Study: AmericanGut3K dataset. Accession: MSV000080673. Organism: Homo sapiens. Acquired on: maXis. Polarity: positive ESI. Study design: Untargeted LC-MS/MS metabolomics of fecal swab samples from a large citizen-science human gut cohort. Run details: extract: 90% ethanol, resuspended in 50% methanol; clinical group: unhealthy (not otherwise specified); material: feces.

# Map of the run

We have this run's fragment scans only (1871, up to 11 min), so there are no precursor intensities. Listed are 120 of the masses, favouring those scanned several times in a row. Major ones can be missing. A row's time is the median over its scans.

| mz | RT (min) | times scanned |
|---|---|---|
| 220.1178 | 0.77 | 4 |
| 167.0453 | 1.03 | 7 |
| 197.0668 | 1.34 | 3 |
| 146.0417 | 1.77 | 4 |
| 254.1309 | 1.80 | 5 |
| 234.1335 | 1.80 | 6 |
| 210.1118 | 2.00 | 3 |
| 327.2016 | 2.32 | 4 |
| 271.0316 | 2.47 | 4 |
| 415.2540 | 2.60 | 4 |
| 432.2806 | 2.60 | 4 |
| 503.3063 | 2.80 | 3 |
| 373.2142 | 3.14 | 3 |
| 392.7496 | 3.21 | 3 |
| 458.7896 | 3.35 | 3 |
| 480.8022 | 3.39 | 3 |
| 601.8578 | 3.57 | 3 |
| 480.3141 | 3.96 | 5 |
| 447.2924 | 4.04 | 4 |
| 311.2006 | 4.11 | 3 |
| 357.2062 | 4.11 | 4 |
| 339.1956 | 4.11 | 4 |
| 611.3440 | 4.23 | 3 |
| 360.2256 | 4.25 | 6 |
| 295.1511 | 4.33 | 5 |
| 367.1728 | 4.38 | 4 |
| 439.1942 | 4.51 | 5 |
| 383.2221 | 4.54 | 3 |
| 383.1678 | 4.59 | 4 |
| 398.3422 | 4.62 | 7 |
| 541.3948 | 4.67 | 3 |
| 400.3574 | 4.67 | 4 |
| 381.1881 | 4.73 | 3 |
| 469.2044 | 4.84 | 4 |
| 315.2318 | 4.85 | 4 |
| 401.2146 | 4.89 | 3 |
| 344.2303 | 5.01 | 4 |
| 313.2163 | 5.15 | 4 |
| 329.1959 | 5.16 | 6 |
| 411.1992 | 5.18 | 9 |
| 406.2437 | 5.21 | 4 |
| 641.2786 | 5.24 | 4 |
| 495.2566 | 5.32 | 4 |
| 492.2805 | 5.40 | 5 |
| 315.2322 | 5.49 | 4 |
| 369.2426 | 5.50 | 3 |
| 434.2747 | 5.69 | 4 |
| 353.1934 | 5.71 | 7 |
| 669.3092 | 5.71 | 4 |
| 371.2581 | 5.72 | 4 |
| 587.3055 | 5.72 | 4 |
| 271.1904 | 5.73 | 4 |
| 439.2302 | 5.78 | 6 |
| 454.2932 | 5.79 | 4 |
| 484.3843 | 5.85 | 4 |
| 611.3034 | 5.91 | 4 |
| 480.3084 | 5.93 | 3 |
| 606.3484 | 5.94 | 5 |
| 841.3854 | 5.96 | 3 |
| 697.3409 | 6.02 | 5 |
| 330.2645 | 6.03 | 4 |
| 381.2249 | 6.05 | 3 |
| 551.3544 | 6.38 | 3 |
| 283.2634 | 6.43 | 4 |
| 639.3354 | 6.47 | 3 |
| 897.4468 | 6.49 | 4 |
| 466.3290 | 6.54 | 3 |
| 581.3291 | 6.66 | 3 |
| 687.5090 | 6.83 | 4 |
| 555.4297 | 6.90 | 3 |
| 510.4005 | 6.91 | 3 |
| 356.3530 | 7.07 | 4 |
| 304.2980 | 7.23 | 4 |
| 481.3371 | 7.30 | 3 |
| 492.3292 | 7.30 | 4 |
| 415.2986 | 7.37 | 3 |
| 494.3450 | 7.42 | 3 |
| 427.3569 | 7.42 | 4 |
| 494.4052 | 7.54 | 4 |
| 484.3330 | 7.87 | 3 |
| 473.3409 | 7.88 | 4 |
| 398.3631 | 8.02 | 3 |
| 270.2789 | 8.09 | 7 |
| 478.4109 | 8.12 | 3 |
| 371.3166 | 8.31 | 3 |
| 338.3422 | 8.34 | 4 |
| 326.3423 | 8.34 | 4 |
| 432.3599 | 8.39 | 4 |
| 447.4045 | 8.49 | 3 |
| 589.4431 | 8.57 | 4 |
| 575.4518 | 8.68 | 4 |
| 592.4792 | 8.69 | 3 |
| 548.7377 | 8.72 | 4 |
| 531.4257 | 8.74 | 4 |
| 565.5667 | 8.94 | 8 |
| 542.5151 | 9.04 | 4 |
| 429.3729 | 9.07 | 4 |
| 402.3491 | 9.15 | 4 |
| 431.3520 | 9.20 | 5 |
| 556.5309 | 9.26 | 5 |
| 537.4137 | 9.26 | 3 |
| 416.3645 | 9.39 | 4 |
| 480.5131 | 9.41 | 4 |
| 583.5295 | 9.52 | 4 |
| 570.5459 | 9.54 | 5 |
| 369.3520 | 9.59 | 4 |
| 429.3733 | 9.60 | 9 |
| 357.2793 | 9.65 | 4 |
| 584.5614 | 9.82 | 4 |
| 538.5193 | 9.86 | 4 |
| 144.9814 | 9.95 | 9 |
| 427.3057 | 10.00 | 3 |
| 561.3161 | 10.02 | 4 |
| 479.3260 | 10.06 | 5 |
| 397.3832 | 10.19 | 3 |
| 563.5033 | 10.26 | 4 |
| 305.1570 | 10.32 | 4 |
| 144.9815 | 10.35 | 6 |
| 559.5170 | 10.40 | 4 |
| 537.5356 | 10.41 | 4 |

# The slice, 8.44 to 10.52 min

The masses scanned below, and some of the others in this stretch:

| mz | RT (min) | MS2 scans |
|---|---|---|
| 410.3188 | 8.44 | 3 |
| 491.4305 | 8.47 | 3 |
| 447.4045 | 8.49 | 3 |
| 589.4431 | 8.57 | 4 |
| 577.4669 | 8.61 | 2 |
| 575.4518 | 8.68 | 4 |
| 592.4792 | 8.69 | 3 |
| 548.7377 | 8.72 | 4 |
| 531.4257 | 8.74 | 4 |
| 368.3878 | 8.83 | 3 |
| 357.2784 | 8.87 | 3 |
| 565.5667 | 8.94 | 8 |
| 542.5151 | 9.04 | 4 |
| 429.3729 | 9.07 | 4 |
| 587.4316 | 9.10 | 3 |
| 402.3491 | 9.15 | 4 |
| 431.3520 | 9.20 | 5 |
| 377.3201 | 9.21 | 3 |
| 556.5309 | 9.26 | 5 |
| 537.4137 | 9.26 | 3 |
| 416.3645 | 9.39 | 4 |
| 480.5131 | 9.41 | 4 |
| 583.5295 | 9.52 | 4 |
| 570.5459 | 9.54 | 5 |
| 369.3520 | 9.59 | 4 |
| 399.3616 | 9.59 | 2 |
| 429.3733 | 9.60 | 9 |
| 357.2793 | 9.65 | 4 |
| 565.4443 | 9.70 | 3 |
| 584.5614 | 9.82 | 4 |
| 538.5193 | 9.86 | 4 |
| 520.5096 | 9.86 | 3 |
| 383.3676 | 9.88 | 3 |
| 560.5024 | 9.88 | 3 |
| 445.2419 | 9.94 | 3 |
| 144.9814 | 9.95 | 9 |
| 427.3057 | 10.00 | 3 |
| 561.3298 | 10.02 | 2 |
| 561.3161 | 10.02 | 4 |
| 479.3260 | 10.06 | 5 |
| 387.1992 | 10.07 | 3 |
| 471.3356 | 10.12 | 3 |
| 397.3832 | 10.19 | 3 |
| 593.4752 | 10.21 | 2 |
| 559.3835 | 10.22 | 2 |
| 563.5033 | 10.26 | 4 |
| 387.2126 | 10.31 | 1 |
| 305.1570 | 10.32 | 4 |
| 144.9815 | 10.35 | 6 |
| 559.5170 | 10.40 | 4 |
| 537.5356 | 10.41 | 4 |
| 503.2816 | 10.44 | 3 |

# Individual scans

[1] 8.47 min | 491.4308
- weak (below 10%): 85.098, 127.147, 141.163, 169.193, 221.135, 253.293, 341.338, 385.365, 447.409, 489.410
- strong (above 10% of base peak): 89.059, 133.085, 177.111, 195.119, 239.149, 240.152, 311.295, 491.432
Ion C28H59O6+, likely [M+H]+ of C28H58O6; structure open. (p = 0.94). Class: Organooxygen compounds.
Peaks:
- 127.147 C9H19+
- 141.163 C10H21+
- 239.149 C10H23O6+
- 341.338 C22H45O2+
- 385.365 C24H49O3+
- 491.432 C28H59O6+ precursor
Candidates for C28H58O6 [M+H]+, with the chance of each:
- 2-[2-[2-[2-(2-octadecoxyethoxy)ethoxy]ethoxy]ethoxy]ethanol, CCCCCCCCCCCCCCCCCCOCCOCCOCCOCCOCCO: 0.46
- other: 0.54

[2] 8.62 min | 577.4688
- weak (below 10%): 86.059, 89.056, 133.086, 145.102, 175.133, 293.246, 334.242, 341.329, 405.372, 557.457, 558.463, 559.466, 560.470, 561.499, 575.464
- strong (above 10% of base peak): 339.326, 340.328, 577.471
Ion C32H65O8+, likely [M+H]+ of C32H64O8; structure open. (p = 0.94).
Peaks:
- 339.326 C22H43O2+
Candidates for C32H64O8 [M+H]+, with the chance of each:
- CCCCCCCCCCCCCCCCCC(=O)OCCCCOCCOCCOCCOCCOCCO: 0.19
- CCCCCCCCCCCCCCCCCCCC(=O)OCCOCCOCCOCCOCCOCCO (in silico): 0.13
- CCCCCCCCC=CCCCCCCCCOCCOCCOCCOCCOCCOCCOCCO: 0.03
- other: 0.65

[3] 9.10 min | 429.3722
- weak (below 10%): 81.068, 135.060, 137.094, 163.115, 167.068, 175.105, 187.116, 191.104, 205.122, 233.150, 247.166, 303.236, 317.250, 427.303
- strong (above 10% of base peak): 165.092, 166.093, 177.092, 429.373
Ion formula C29H49O2+; adduct and structure open. (p = 0.99).
Peaks:
- 165.092 C10H13O2+
- 177.092 C11H13O2+
- 205.122 C13H17O2+

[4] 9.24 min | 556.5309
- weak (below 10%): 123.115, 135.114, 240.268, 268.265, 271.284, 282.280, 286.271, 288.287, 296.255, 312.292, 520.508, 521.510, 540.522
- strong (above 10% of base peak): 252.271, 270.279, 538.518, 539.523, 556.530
Ion C34H70NO4+, likely [M+H]+ of C34H69NO4; structure open. (p = 0.99). Class: Sphingolipids.
Peaks:
- 240.268 C16H34N+
- 270.279 C17H36NO+
- 520.508 C34H66NO2+
- 538.518 C34H68NO3+
- 556.530 C34H70NO4+ precursor

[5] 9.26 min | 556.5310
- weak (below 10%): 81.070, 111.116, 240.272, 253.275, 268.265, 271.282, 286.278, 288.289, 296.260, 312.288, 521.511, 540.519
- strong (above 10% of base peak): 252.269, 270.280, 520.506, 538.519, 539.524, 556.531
Ion C34H70NO4+, likely [M+H]+ of C34H69NO4; structure open. (p = 0.99). Class: Sphingolipids.
Peaks:
- 252.269 C17H34N+
- 270.280 C17H36NO+
- 288.289 C17H38NO2+
- 312.288 C19H38NO2+
- 520.506 C34H66NO2+
- 538.519 C34H68NO3+
- 556.531 C34H70NO4+ precursor

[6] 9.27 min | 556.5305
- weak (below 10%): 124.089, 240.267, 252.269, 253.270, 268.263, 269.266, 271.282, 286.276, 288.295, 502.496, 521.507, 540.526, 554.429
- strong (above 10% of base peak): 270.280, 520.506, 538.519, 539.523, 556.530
Ion C34H70NO4+, likely [M+H]+ of C34H69NO4; structure open. (p = 0.98). Class: Sphingolipids.
Peaks:
- 252.269 C17H34N+
- 268.263 C17H34NO+
- 270.280 C17H36NO+
- 520.506 C34H66NO2+
- 538.519 C34H68NO3+
- 556.530 C34H70NO4+ precursor

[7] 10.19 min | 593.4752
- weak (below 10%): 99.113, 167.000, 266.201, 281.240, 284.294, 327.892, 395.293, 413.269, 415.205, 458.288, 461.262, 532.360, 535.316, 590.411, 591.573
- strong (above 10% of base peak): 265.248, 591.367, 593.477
Best ion formula, uncertain: C36H65O6+. A better scan would help confirm this.

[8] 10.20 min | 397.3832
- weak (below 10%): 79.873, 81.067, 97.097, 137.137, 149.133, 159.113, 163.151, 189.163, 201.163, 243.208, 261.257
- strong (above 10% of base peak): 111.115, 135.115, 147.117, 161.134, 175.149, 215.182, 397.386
Small ions: 149.133 C11H17+, 147.117 C11H15+.

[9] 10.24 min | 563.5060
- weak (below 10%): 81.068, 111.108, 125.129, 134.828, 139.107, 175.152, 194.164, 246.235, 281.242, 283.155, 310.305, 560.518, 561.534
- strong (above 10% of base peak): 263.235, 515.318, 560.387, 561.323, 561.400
Best ion formula, uncertain: C36H67O4+. A better scan would help confirm this. Some main peaks are unassigned, so the spectrum may be mixed.

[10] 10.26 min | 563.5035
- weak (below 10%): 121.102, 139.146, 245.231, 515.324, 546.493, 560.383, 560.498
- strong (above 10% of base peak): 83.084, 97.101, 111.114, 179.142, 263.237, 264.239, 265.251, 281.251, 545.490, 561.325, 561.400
Ion formula C36H67O4+; adduct and structure open. Some main peaks are unassigned, so the spectrum may be mixed.

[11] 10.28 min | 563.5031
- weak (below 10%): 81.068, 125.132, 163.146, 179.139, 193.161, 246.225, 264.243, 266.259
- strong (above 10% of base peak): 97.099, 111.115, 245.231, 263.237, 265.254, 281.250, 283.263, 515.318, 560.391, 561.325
Best ion formula, uncertain: C36H67O4+. Some main peaks are unassigned, so the spectrum may be mixed.

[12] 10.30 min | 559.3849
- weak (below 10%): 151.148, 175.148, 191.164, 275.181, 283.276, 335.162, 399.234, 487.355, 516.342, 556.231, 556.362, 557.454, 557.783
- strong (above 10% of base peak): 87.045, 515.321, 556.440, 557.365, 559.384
Small ions: 151.148 C11H19+, 87.045 C4H7O2+.

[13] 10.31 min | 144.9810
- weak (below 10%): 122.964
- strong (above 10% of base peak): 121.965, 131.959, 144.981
Reads as inorganic or metal-containing ion. (p = 0.80)

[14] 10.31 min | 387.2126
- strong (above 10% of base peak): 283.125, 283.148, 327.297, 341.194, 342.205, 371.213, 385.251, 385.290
Best ion formula, uncertain: C22H31N2O2S+. A better scan would help confirm this.

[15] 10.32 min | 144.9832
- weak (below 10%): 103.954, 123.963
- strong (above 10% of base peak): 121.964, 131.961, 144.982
Reads as chromium adduct ion (CrC2H7NO3+). (p = 0.86)

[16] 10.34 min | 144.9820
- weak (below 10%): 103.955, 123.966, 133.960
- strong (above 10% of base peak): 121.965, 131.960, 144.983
Reads as inorganic or metal-containing ion. (p = 0.80)

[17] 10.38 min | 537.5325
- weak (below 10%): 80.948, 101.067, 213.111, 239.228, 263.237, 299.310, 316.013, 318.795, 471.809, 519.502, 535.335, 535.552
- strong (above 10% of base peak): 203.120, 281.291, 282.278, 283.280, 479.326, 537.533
[M+H]+ of C34H68N2O2; a weak lead is N-[2-(hexadecanoylamino)ethyl]hexadecanamide, CCCCCCCCCCCCCCCC(=O)NCCNC(=O)CCCCCCCCCCCCCCC or something close to it. A better scan would help confirm this. (p = 0.57).
Peaks:
- 263.237 C18H31O+
- 282.278 C18H36NO+
- 537.533 C34H69N2O2+ precursor

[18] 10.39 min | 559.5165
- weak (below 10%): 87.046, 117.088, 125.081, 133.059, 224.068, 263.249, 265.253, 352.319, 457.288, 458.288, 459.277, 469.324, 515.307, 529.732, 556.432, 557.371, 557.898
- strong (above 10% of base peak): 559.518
Comes out with scan 17, and together they fit one molecule, C34H68N2O2, as [M+H]+ there and [M+Na]+ here. So this ion is probably C34H68N2NaO2+.

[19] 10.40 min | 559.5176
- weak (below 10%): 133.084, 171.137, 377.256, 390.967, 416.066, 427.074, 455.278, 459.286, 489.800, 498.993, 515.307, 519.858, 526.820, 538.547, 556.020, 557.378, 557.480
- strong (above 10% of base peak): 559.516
Appears at about the same time as scan 17, and together they fit one molecule, C34H68N2O2, as [M+H]+ there and [M+Na]+ here. The ion is then C34H68N2NaO2+.

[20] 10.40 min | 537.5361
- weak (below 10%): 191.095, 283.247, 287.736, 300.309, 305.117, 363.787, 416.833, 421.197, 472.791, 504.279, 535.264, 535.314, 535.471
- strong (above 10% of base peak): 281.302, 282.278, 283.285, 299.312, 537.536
Best ion formula, uncertain: C34H69N2O2+. (p = 0.65). Class: Fatty Acyls.
Peaks:
- 282.278 C18H36NO+
- 537.536 C34H69N2O2+ precursor
Candidates for C34H68N2O2 [M+H]+, with the chance of each:
- N-[2-(hexadecanoylamino)ethyl]hexadecanamide, CCCCCCCCCCCCCCCC(=O)NCCNC(=O)CCCCCCCCCCCCCCC: 0.38
- 2-hexyl-N-[2-(2-hexyldecanoylamino)ethyl]decanamide, CCCCCCCCC(CCCCCC)C(=O)NCCNC(=O)C(CCCCCC)CCCCCCCC: 0.03
- other: 0.59

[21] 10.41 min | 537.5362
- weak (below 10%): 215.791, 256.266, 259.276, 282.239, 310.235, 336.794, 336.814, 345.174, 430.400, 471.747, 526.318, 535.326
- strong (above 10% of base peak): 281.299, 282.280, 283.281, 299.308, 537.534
[M+H]+ of C34H68N2O2; a weak lead is N-[2-(hexadecanoylamino)ethyl]hexadecanamide, CCCCCCCCCCCCCCCC(=O)NCCNC(=O)CCCCCCCCCCCCCCC or something close to it. (p = 0.59). Class: Fatty Acyls. A better scan would help confirm this.
Peaks:
- 282.280 C18H36NO+
- 537.534 C34H69N2O2+ precursor

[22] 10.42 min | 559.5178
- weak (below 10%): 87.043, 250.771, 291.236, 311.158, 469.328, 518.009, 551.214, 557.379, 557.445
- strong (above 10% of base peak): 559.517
Elutes with scan 17, and the two masses fit one molecule, C34H68N2O2, as [M+H]+ there and [M+Na]+ here. The ion is then C34H68N2NaO2+.

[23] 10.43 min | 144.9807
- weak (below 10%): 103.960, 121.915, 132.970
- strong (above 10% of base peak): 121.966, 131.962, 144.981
Reads as inorganic or metal-containing ion. (p = 0.80)

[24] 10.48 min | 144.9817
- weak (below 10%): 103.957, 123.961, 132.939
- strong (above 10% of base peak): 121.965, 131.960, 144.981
Reads as inorganic or metal-containing ion. (p = 0.80)

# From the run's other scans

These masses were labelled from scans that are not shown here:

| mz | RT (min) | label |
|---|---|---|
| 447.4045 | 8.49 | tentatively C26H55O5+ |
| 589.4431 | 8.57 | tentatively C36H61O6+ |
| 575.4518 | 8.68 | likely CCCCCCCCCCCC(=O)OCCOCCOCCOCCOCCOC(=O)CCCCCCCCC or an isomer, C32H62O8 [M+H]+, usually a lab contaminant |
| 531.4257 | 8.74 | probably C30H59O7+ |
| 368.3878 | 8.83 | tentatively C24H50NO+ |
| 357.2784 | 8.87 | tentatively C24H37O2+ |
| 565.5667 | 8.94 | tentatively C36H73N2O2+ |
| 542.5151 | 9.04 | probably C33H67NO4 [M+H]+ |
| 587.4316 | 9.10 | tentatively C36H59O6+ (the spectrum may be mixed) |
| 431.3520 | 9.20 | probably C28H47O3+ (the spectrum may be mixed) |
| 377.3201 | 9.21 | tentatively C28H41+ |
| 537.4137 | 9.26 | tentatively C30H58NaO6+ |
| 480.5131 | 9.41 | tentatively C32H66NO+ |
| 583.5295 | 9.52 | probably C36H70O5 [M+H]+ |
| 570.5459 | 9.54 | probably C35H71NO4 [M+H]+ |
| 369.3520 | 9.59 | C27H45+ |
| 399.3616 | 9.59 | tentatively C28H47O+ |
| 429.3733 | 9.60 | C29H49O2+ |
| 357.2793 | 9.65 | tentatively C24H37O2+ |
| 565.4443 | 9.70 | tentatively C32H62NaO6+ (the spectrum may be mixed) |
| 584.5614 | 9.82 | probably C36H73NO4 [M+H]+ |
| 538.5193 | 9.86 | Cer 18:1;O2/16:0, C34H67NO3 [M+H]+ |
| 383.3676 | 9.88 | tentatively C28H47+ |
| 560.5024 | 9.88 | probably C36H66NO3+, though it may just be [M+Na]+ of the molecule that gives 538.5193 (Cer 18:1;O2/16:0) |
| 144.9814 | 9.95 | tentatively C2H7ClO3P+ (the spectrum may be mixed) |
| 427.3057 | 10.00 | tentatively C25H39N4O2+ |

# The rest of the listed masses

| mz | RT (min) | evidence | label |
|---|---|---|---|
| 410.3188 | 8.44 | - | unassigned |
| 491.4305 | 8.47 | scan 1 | probably C28H58O6 [M+H]+ |
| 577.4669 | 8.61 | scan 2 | probably C32H64O8 [M+H]+ |
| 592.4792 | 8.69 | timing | probably [M+NH4]+ of the molecule that gives 575.4518 (C32H62O8), usually a lab contaminant |
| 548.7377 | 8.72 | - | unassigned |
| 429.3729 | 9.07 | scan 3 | C29H49O2+ |
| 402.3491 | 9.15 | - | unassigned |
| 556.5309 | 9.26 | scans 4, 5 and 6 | probably C34H69NO4 [M+H]+ |
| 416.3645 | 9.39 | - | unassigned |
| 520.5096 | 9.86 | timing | probably [M+H-H2O]+ of the molecule that gives 538.5193 (Cer 18:1;O2/16:0) |
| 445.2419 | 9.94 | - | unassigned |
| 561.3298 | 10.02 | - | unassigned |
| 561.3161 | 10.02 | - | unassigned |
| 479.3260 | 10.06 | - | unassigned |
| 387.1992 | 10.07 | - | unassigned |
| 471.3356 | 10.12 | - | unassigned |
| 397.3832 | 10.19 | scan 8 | unassigned |
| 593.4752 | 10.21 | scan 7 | tentatively C36H65O6+ |
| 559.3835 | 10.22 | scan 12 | unassigned |
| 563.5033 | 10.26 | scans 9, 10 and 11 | tentatively C36H67O4+ (the spectrum may be mixed) |
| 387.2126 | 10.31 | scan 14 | tentatively C22H31N2O2S+ |
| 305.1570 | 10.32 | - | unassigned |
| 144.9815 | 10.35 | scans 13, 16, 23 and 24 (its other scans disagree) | probably an inorganic or metal-containing ion |
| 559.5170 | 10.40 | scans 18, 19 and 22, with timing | probably [M+Na]+ of the molecule that gives 537.5356 (tentatively N-[2-(hexadecanoylamino)ethyl]hexadecanamide or an isomer), usually a lab contaminant |
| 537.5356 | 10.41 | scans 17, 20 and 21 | tentatively N-[2-(hexadecanoylamino)ethyl]hexadecanamide or an isomer, C34H68N2O2 [M+H]+, usually a lab contaminant |
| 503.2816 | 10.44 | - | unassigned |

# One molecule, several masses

- At 8.68 min, 2 masses probably come from one molecule, likely CCCCCCCCCCCC(=O)OCCOCCOCCOCCOCCOC(=O)CCCCCCCCC or an isomer (C32H62O8), usually a lab contaminant: 575.4518 [M+H]+ and 592.4792 [M+NH4]+.
- At 9.86 min, 2 masses probably come from one molecule, Cer 18:1;O2/16:0 (C34H67NO3): 538.5193 [M+H]+ and 520.5096 [M+H-H2O]+.
- At 10.41 min, 2 masses probably come from one molecule, tentatively N-[2-(hexadecanoylamino)ethyl]hexadecanamide or an isomer (C34H68N2O2), usually a lab contaminant: 537.5356 [M+H]+ and 559.5170 [M+Na]+.